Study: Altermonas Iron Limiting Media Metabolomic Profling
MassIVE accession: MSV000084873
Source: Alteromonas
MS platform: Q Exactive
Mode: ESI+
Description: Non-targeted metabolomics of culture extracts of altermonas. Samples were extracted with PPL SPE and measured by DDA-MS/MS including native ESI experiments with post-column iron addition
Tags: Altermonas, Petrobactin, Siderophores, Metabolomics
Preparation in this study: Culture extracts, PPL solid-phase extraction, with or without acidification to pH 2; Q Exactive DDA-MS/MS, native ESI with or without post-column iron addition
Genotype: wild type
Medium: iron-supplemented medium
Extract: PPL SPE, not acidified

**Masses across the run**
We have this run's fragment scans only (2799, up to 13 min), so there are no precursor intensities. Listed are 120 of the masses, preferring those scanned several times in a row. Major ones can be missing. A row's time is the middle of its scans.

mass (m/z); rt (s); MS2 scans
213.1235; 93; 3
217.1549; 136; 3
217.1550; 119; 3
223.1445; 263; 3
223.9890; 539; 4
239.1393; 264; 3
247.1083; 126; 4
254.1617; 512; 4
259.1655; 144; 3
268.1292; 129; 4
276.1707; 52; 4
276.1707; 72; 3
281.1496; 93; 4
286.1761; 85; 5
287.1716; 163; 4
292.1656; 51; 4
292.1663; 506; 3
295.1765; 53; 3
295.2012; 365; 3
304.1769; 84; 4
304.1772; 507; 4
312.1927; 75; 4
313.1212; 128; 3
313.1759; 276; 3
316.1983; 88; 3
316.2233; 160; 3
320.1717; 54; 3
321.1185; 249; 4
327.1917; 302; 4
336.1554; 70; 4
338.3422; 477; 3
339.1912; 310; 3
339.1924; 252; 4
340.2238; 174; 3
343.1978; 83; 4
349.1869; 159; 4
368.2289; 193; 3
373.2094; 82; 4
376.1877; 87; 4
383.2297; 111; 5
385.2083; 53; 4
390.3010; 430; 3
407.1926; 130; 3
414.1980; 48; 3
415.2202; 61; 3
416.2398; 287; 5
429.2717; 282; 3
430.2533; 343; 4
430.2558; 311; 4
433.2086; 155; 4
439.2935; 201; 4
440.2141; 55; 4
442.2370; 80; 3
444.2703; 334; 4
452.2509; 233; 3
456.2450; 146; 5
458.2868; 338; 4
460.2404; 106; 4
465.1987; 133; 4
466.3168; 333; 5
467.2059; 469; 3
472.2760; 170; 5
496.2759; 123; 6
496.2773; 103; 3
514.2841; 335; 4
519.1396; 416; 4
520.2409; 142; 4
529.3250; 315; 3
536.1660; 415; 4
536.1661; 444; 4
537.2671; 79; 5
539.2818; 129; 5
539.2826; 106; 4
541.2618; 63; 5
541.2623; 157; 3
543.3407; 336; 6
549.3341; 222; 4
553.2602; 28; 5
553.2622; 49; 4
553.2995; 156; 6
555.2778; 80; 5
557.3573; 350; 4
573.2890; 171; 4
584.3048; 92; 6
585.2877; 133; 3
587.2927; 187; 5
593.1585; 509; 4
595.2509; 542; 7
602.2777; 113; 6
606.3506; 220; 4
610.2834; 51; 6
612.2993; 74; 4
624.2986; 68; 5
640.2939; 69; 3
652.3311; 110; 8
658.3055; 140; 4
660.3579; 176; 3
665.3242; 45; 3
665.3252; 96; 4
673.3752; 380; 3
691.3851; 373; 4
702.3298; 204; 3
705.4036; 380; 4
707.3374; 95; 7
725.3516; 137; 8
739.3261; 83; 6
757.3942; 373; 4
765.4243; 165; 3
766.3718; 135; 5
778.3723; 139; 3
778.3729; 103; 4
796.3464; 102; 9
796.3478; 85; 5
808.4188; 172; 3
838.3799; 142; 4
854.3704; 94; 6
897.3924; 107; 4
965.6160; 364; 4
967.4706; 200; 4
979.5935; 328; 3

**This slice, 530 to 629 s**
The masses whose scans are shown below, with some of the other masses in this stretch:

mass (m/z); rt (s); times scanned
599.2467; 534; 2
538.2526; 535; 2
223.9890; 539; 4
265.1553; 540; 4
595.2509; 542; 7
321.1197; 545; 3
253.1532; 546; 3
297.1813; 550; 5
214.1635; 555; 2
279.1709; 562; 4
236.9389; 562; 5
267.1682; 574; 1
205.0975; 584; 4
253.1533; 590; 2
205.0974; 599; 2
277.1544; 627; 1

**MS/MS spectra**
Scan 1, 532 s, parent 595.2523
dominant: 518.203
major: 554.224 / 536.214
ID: Tentative formulas, best first: C28H39N2O12+, score 0.18. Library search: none.

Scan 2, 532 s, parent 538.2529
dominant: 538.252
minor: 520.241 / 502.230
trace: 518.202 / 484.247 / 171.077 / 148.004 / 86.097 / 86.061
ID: Losses from the precursor: H2O to 520.241, 2 H2O to 502.230. Small ions: 86.097 C5H12N+, 86.061 C4H8NO+. Tentative formulas, best first: C27H37N3NaO7+, score 0.48; C27H35F3N3O5+, score 0.11. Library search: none.

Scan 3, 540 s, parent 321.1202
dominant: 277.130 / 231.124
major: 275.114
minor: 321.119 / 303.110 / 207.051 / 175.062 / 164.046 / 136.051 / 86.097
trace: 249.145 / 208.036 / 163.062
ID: C14H17N4O5+; most likely C14H16N4O5 as [M+H]+. No structure assigned. (p = 0.99).
Annotated peaks: m/z 86.097 C5H12N+; m/z 136.051 C6H6N3O+ (C8H11NO4 lost); m/z 163.062 C7H7N4O+ (C7H10O4 lost); m/z 164.046 C7H6N3O2+ (C7H11NO3 lost); m/z 175.062 C8H7N4O+ (C6H10O4 lost); m/z 207.051 C8H7N4O3+ (C6H10O2 lost); m/z 208.036 C8H6N3O4+ (C6H11NO lost); m/z 231.124 C12H15N4O+ (C2H2O4 lost); m/z 275.114 C13H15N4O3+ (CH2O2 lost); m/z 277.130 C13H17N4O3+ (CO2 lost); m/z 303.110 C14H15N4O4+ (H2O lost); m/z 321.119 C14H17N4O5+ (precursor)

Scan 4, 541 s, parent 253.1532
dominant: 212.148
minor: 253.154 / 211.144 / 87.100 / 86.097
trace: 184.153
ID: The ion is C11H22N2NaO3+. This ion alone may not settle the call.

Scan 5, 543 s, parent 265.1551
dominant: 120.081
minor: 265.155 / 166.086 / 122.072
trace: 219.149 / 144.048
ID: [M+H]+ of C14H20N2O3; probably Phenylalanylvaline, CC(C)C(NC(=O)C(N)Cc1ccccc1)C(=O)O or a near isomer. (p = 0.87). Likely class: Carboxylic acids and derivatives.
Annotated peaks: m/z 120.081 C8H10N+ (C6H11NO3 lost); m/z 166.086 C9H12NO2+ (C5H9NO lost); m/z 219.149 C13H19N2O+ (CH2O2 lost); m/z 265.155 C14H21N2O3+ (precursor)

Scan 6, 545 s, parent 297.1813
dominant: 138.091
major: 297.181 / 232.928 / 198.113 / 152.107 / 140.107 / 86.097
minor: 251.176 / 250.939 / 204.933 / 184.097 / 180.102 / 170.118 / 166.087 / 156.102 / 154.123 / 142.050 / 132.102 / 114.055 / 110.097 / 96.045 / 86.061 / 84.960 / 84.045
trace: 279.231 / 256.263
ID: The ion is C15H25N2O4+. (p = 0.99).
Annotated peaks: m/z 84.045 C4H6NO+; m/z 86.061 C4H8NO+; m/z 86.097 C5H12N+; m/z 96.045 C5H6NO+; m/z 110.097 C7H12N+ (C8H13NO4 lost); m/z 114.055 C5H8NO2+ (C10H17NO2 lost); m/z 132.102 C6H14NO2+ (C9H11NO2 lost); m/z 138.091 C8H12NO+ (C7H13NO3 lost); m/z 140.107 C8H14NO+ (C7H11NO3 lost); m/z 142.050 C6H8NO3+ (C9H17NO lost); m/z 152.107 C9H14NO+ (C6H11NO3 lost); m/z 154.123 C9H16NO+ (C6H9NO3 lost); m/z 156.102 C8H14NO2+ (C7H11NO2 lost); m/z 166.087 C9H12NO2+ (C6H13NO2 lost); m/z 170.118 C9H16NO2+ (C6H9NO2 lost); m/z 180.102 C10H14NO2+ (C5H11NO2 lost); m/z 184.097 C9H14NO3+ (C6H11NO lost); m/z 198.113 C10H16NO3+ (C5H9NO lost); m/z 251.176 C14H23N2O2+ (CH2O2 lost); m/z 297.181 C15H25N2O4+ (precursor)

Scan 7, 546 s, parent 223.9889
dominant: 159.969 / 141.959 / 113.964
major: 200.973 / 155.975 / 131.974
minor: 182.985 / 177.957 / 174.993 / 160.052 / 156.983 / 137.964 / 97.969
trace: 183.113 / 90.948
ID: Reads as inorganic or metal-containing ion. (p = 0.80)

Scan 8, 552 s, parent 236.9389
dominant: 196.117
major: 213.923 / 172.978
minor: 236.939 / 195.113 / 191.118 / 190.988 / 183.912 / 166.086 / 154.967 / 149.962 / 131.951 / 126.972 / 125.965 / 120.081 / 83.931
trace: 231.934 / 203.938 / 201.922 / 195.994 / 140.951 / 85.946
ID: Reads as inorganic or metal-containing ion. (p = 0.80)

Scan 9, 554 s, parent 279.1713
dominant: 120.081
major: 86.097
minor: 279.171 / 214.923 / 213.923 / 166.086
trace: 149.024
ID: Tentatively H-Phe-Leu-OH, CC(C)CC(NC(=O)C(N)Cc1ccccc1)C(=O)O or a related isomer (C15H22N2O3, [M+H]+). (p = 0.54). Likely class: Carboxylic acids and derivatives.
Annotated peaks: m/z 86.097 C5H12N+ (C10H11NO3 lost); m/z 120.081 C8H10N+ (C7H13NO3 lost); m/z 149.024 C8H5O3+ (C7H18N2 lost); m/z 166.086 C9H12NO2+ (C6H11NO lost); m/z 279.171 C15H23N2O3+ (precursor)

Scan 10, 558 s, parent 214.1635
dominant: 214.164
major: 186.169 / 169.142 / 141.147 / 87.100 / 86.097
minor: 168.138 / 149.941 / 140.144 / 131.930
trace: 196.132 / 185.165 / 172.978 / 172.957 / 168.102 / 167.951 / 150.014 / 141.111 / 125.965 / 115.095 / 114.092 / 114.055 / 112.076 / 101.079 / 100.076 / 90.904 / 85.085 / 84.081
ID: Losses from the precursor: CO to 186.169, CH3NO to 169.142. Small ions: 140.144 C9H18N+, 86.097 C5H12N+, 84.081 C5H10N+. Commonly read as 86.097 (leucine or isoleucine immonium), though other structures fit. Formula: undetermined. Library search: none.

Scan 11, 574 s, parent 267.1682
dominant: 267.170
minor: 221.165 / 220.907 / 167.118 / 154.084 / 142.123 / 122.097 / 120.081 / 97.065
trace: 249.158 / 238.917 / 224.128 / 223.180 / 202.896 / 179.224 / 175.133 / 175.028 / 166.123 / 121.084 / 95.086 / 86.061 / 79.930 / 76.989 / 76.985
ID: C12H24N2NaO3+; most likely C12H24N2O3 as [M+Na]+. No structure assigned. This ion alone may not settle the call. (p = 0.91).
Annotated peaks: m/z 86.061 C4H8NO+ (C8H16NNaO2 lost); m/z 95.086 C7H11+ (C5H13N2NaO3 lost); m/z 97.065 C6H9O+ (C6H15N2NaO2 lost); m/z 120.081 C8H10N+; m/z 122.097 C8H12N+; m/z 142.123 C8H16NO+ (C4H8NNaO2 lost); m/z 154.084 C6H13NNaO2+ (C6H11NO lost); m/z 166.123 C10H16NO+; m/z 167.118 C9H15N2O+; m/z 175.133 C9H19O3+ (C3H5N2Na lost); m/z 249.158 C12H22N2NaO2+ (H2O lost); m/z 267.170 C12H24N2NaO3+ (precursor)

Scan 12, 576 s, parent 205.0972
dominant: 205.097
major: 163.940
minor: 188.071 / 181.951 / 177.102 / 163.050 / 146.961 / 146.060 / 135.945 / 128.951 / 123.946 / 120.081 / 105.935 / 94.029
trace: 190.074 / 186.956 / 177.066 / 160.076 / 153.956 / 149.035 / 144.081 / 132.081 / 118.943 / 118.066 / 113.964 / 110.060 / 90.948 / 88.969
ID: Best ion formula, uncertain: C11H13N2O2+.

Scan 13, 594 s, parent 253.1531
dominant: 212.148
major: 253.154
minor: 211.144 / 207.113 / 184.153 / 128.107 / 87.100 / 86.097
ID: The ion is C11H22N2NaO3+. This ion alone may not settle the call.

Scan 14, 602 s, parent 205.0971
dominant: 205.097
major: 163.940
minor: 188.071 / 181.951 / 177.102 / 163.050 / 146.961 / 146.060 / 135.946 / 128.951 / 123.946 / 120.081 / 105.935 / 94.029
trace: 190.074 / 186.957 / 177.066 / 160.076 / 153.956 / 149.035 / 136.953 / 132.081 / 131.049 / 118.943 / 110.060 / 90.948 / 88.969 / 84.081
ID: Best ion formula, uncertain: C11H13N2O2+.

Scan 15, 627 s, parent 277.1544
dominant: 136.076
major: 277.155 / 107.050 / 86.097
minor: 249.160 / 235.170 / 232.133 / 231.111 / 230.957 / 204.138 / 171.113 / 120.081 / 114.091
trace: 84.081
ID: Formula C15H20N2O3, ion [M+H]+. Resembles Cyclo(Tyr-Leu) (CC(C)CC1NC(=O)C(Cc2ccc(O)cc2)NC1=O) but not peak for peak; possibly an isomer.
Annotated peaks: m/z 84.081 C5H10N+ (C10H11NO3 lost); m/z 86.097 C5H12N+ (C10H9NO3 lost); m/z 107.050 C7H7O+ (C8H14N2O2 lost); m/z 114.091 C6H12NO+ (C9H9NO2 lost); m/z 136.076 C8H10NO+ (C7H11NO2 lost); m/z 171.113 C8H15N2O2+ (C7H6O lost); m/z 204.138 C13H18NO+ (C2H3NO2 lost); m/z 232.133 C14H18NO2+ (CH3NO lost); m/z 249.160 C14H21N2O2+ (CO lost); m/z 277.155 C15H21N2O3+ (precursor)

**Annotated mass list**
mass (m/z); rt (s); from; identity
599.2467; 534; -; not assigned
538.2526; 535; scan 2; not assigned
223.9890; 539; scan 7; probably an inorganic or metal-containing ion
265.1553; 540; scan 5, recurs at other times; likely Phenylalanylvaline or an isomer, C14H20N2O3 [M+H]+ (perhaps background, or a peak's tail)
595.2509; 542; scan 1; not assigned
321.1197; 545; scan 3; probably C14H16N4O5 [M+H]+
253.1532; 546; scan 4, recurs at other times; probably C11H22N2NaO3+ (perhaps background, or a peak's tail)
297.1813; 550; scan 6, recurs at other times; C15H25N2O4+ (perhaps background, or a peak's tail)
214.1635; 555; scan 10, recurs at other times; not assigned (perhaps background, or a peak's tail)
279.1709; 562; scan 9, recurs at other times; tentatively H-Phe-Leu-OH or an isomer, C15H22N2O3 [M+H]+ (perhaps background, or a peak's tail)
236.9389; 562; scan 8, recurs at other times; probably an inorganic or metal-containing ion (perhaps background, or a peak's tail)
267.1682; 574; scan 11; probably C12H24N2O3 [M+Na]+
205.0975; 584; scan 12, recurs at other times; tentatively C11H13N2O2+ (perhaps background, or a peak's tail)
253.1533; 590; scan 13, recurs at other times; probably C11H22N2NaO3+ (perhaps background, or a peak's tail)
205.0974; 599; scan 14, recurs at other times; tentatively C11H13N2O2+ (perhaps background, or a peak's tail)
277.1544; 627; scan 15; tentatively Cyclo(Tyr-Leu) or an isomer, C15H20N2O3 [M+H]+